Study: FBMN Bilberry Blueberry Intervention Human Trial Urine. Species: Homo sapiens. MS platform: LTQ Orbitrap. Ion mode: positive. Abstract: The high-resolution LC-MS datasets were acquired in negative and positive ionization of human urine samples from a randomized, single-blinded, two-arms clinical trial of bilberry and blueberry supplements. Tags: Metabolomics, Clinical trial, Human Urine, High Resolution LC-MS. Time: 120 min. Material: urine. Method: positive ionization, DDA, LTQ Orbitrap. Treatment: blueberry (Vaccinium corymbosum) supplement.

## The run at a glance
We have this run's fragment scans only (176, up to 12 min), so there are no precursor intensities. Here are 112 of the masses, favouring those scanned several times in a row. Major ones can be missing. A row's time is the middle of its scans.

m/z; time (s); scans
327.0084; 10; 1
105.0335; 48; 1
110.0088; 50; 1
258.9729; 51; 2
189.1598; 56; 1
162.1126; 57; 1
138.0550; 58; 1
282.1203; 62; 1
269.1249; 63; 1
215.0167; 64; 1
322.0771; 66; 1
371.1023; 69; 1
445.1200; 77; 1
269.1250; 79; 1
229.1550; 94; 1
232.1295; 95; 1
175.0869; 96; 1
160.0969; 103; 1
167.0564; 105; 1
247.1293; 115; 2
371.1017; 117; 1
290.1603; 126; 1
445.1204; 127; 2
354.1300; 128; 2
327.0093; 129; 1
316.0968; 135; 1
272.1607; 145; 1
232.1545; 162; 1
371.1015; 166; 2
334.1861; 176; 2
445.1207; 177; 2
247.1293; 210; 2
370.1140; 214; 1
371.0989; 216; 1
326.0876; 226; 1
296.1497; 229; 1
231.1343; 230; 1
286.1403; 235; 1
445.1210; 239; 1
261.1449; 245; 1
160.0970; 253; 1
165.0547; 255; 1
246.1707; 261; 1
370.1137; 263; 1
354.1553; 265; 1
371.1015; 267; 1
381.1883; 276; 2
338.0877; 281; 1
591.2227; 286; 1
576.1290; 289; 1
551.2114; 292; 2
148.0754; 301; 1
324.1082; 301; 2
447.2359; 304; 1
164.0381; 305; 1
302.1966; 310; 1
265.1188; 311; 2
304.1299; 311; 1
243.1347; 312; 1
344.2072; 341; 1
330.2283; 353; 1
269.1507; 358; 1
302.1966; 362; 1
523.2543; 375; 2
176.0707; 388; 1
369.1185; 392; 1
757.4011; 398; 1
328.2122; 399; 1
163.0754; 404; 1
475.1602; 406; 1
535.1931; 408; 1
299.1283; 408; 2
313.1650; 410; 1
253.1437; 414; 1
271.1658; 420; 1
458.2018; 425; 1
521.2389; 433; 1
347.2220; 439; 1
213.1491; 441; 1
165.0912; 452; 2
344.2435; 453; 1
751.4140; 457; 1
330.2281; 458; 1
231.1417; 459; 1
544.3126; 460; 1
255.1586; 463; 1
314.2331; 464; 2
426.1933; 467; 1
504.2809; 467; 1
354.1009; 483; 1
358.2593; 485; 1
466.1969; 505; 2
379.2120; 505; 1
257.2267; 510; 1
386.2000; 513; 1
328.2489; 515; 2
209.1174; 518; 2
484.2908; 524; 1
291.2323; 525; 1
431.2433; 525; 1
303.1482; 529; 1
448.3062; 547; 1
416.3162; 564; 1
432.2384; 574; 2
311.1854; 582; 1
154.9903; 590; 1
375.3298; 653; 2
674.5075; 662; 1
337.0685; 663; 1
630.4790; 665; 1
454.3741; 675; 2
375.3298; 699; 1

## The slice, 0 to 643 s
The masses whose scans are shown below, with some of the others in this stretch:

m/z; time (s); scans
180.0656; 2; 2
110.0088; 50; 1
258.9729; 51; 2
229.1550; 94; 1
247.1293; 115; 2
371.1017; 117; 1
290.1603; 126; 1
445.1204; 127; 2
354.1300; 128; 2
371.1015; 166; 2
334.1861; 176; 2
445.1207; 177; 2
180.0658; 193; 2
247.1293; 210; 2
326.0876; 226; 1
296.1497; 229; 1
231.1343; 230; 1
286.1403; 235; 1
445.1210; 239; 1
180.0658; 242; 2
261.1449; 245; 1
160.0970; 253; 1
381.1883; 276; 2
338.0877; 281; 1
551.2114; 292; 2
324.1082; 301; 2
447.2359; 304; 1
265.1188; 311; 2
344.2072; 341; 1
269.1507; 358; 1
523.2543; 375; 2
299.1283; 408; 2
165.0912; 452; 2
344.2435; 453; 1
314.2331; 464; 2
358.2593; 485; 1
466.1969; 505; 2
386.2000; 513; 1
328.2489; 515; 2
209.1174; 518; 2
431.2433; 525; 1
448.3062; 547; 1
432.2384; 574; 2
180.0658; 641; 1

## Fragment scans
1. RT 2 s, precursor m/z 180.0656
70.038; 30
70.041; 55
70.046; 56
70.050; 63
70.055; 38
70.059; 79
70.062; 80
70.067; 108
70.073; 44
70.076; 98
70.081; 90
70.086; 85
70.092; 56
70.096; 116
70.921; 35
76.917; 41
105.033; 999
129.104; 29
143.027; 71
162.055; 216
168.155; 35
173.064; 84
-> C9H10NO3+; most likely C9H9NO3 as [M+H]+. No structure assigned. (p = 0.94).
Assigned peaks:
m/z 105.033 C7H5O+
m/z 162.055 C9H8NO2+
Chance of each structure for C9H9NO3 [M+H]+:
Hippuric acid, O=C(O)CNC(=O)c1ccccc1 (0.39)
other (0.61)

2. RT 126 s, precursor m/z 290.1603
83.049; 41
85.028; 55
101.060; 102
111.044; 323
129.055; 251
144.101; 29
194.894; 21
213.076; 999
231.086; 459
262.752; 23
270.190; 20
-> Composition C13H24NO6+; not identified further. (p = 1.00). Likely class: Fatty Acyls.
Assigned peaks:
m/z 83.049 C5H7O+
m/z 85.028 C4H5O2+
m/z 101.060 C5H9O2+
m/z 111.044 C6H7O2+
m/z 129.055 C6H9O3+
m/z 213.076 C10H13O5+
m/z 231.086 C10H15O6+

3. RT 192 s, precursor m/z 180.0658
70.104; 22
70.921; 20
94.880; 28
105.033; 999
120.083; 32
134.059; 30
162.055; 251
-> C9H9NO3, seen as [M+H]+; assigned to Hippuric acid, O=C(O)CNC(=O)c1ccccc1. (p = 0.90).
Assigned peaks:
m/z 105.033 C7H5O+ benzoyl
m/z 162.055 C9H8NO2+
Chance of each structure for C9H9NO3 [M+H]+:
Hippuric acid, O=C(O)CNC(=O)c1ccccc1 (0.90)
other (0.10)

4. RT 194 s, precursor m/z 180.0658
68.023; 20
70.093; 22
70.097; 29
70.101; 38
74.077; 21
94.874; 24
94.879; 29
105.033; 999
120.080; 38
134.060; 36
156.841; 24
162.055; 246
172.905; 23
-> Likely Hippuric acid, O=C(O)CNC(=O)c1ccccc1 (C9H9NO3, [M+H]+). (p = 0.89). Likely class: Benzene and substituted derivatives.
Assigned peaks:
m/z 105.033 C7H5O+ benzoyl
m/z 162.055 C9H8NO2+
Chance of each structure for C9H9NO3 [M+H]+:
Hippuric acid, O=C(O)CNC(=O)c1ccccc1 (0.89)
other (0.11)

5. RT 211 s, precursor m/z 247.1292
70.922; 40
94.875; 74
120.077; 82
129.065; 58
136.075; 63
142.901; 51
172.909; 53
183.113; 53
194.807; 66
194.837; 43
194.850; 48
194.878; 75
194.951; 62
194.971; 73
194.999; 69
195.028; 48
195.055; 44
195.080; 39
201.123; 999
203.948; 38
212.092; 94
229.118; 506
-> C10H19N2O5+; most likely C10H18N2O5 as [M+H]+. No structure assigned. This scan alone may not settle the call. (p = 0.72).
Assigned peaks:
m/z 129.065 C5H9N2O2+
m/z 136.075 C8H10NO+
m/z 183.113 C9H15N2O2+
m/z 201.123 C9H17N2O3+
m/z 212.092 C10H14NO4+
m/z 229.118 C10H17N2O4+

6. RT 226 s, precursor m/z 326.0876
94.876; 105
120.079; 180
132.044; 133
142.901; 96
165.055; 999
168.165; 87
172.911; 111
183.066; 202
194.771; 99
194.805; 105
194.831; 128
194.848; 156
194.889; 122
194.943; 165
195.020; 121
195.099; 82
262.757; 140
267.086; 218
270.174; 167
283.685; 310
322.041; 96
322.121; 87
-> Ion formula probably C14H16NO8+. This scan alone may not settle the call.

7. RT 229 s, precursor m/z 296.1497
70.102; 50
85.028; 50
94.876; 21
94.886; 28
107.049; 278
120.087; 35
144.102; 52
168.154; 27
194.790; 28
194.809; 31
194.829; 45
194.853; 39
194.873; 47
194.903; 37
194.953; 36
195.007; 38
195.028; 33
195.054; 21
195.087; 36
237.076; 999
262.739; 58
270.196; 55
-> Ion formula probably C15H22NO5+. This scan alone may not settle the call. (p = 0.83).
Assigned peaks:
m/z 85.028 C4H5O2+
m/z 107.049 C7H7O+
m/z 144.102 C7H14NO2+
m/z 237.076 C12H13O5+

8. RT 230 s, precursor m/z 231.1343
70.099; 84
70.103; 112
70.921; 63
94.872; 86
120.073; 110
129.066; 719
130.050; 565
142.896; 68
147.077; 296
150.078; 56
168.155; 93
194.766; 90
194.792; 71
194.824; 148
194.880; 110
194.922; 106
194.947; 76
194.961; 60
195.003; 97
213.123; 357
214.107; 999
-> Ion formula probably C10H19N2O4+. This scan alone may not settle the call. (p = 0.86).
Assigned peaks:
m/z 129.066 C5H9N2O2+
m/z 130.050 C5H8NO3+
m/z 147.077 C5H11N2O3+
m/z 213.123 C10H17N2O3+
m/z 214.107 C10H16NO4+
Chance of each structure for C10H18N2O4 [M+H]+:
valerylglutamine, CCCCC(=O)NC(CCC(N)=O)C(=O)O (0.09)
isovalerylglutamine, CC(C)CC(=O)NC(CCC(N)=O)C(=O)O (0.04)
other (0.87)

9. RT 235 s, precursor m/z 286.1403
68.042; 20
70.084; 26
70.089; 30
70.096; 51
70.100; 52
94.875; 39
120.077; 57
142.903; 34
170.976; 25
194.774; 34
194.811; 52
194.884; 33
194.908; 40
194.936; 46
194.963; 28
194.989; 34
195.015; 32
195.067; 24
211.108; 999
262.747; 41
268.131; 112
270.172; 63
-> C12H20N3O5+; most likely C12H19N3O5 as [M+H]+. No structure assigned. This scan alone may not settle the call. (p = 0.76).
Assigned peaks:
m/z 120.077 C3H10N3O2+
m/z 211.108 C10H15N2O3+

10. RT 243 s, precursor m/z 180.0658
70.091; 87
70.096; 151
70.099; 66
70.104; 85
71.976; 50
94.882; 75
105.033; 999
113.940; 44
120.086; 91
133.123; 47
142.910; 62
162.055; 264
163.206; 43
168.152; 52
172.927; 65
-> Likely Hippuric acid, O=C(O)CNC(=O)c1ccccc1 (C9H9NO3, [M+H]+). This scan alone may not settle the call. (p = 0.74).
Assigned peaks:
m/z 105.033 C7H5O+ benzoyl
m/z 162.055 C9H8NO2+
Chance of each structure for C9H9NO3 [M+H]+:
Hippuric acid, O=C(O)CNC(=O)c1ccccc1 (0.74)
other (0.26)

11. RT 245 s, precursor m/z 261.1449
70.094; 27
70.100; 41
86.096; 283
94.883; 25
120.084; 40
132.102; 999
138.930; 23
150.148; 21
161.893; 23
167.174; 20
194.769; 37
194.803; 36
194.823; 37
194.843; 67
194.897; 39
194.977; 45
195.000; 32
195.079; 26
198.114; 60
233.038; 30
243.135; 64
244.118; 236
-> Tentatively gamma-Glutamylleucine, CC(C)CC(NC(=O)CCC(N)C(=O)O)C(=O)O or a related isomer (C11H20N2O5, [M+H]+). (p = 0.51).
Assigned peaks:
m/z 86.096 C5H12N+
m/z 132.102 C6H14NO2+
m/z 244.118 C11H18NO5+
Chance of each structure for C11H20N2O5 [M+H]+:
gamma-Glutamylleucine, CC(C)CC(NC(=O)CCC(N)C(=O)O)C(=O)O (0.36)
gamma-Glu-Ile, CCC(C)C(NC(=O)CCC(N)C(=O)O)C(=O)O (0.28)
2-[[(4S)-4-amino-4-carboxybutanoyl]amino]hexanoic acid, CCCCC(NC(=O)CCC(N)C(=O)O)C(=O)O (0.05)
other (0.31)

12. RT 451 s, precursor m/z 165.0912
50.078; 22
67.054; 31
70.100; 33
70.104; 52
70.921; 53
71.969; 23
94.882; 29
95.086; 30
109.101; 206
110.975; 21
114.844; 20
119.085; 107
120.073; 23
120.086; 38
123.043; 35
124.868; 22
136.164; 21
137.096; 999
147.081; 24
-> Composition C10H13O2+; not identified further. (p = 1.00).
Assigned peaks:
m/z 109.101 C8H13+
m/z 119.085 C9H11+
m/z 137.096 C9H13O+
Chance of each structure for C10H12O2 [M+H]+:
Duroquinone, CC1=C(C)C(=O)C(C)=C(C)C1=O (0.07)
Thymoquinone, CC1=CC(=O)C(C(C)C)=CC1=O (0.04)
other (0.89)

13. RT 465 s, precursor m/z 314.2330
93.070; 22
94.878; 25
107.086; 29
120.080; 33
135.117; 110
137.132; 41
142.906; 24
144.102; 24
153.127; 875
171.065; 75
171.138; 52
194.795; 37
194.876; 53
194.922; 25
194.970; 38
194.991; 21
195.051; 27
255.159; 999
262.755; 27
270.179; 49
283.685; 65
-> Composition C17H32NO4+; not identified further. (p = 1.00). Likely class: Fatty Acyls.
Assigned peaks:
m/z 135.117 C10H15+
m/z 137.132 C10H17+
m/z 153.127 C10H17O+
m/z 171.065 C8H11O4+
m/z 171.138 C10H19O2+
m/z 255.159 C14H23O4+

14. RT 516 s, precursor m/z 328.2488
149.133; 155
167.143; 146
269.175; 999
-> Composition C18H34NO4+; not identified further. (p = 1.00). Likely class: Fatty Acyls.
Assigned peaks:
m/z 149.133 C11H17+
m/z 167.143 C11H19O+
m/z 269.175 C15H25O4+

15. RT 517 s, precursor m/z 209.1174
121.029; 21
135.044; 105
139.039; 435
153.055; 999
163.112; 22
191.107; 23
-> Composition C12H17O3+; not identified further. (p = 1.00).
Assigned peaks:
m/z 135.044 C8H7O2+
m/z 139.039 C7H7O3+
m/z 153.055 C8H9O3+

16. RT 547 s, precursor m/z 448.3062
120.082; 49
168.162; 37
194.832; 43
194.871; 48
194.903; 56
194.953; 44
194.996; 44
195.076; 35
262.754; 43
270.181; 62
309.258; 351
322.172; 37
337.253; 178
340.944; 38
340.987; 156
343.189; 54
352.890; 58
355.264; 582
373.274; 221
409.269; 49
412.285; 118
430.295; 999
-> C26H42NO5+; most likely C26H41NO5 as [M+H]+. No structure assigned. (p = 0.91). Likely class: Steroids and steroid derivatives.
Assigned peaks:
m/z 309.258 C23H33+
m/z 337.253 C24H33O+
m/z 373.274 C24H37O3+
m/z 430.295 C26H40NO4+
Chance of each structure for C26H41NO5 [M+H]+:
CC(CCC(=O)NCC(=O)O)C1CCC2C3CCC4CC(O)CCC4(C)C3CC(=O)C12C (in silico) (0.18)
other (0.82)

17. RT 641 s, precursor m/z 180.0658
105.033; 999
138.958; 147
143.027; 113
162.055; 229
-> C9H10NO3+; most likely C9H9NO3 as [M+H]+. No structure assigned. (p = 0.97).
Assigned peaks:
m/z 105.033 C7H5O+
m/z 162.055 C9H8NO2+
Chance of each structure for C9H9NO3 [M+H]+:
Hippuric acid, O=C(O)CNC(=O)c1ccccc1 (0.11)
other (0.89)

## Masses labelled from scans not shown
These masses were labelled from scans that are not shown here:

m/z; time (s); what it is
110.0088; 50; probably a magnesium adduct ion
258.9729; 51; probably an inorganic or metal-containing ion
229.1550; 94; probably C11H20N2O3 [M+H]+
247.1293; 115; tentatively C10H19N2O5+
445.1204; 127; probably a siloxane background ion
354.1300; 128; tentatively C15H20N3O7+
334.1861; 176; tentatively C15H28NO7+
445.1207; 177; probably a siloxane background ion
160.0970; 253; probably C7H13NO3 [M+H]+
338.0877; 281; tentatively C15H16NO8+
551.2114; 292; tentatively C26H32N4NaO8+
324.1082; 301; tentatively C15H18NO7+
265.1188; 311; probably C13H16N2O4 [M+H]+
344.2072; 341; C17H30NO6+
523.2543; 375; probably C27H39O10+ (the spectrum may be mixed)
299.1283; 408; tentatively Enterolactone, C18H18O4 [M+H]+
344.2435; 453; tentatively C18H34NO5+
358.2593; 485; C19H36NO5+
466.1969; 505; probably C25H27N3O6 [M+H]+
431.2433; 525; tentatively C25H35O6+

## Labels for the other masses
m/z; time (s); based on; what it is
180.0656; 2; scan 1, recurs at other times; probably C9H9NO3 [M+H]+ (perhaps background, or a peak's tail)
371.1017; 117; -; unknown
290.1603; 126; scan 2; C13H24NO6+
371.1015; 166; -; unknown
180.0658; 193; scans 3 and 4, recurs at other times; Hippuric acid, C9H9NO3 [M+H]+ (perhaps background, or a peak's tail)
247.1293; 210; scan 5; probably C10H18N2O5 [M+H]+
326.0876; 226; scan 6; tentatively C14H16NO8+
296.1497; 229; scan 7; tentatively C15H22NO5+
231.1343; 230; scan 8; tentatively C10H19N2O4+
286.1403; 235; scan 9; probably C12H19N3O5 [M+H]+
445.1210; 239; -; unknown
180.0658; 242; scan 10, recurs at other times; likely Hippuric acid, C9H9NO3 [M+H]+ (perhaps background, or a peak's tail)
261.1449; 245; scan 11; tentatively gamma-Glutamylleucine or an isomer, C11H20N2O5 [M+H]+
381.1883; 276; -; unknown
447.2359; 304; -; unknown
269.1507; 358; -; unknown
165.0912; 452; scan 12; C10H13O2+
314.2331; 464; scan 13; C17H32NO4+
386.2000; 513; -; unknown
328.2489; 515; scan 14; C18H34NO4+
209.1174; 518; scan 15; C12H17O3+
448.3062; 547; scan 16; probably C26H41NO5 [M+H]+
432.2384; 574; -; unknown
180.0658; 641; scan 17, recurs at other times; probably C9H9NO3 [M+H]+ (perhaps background, or a peak's tail)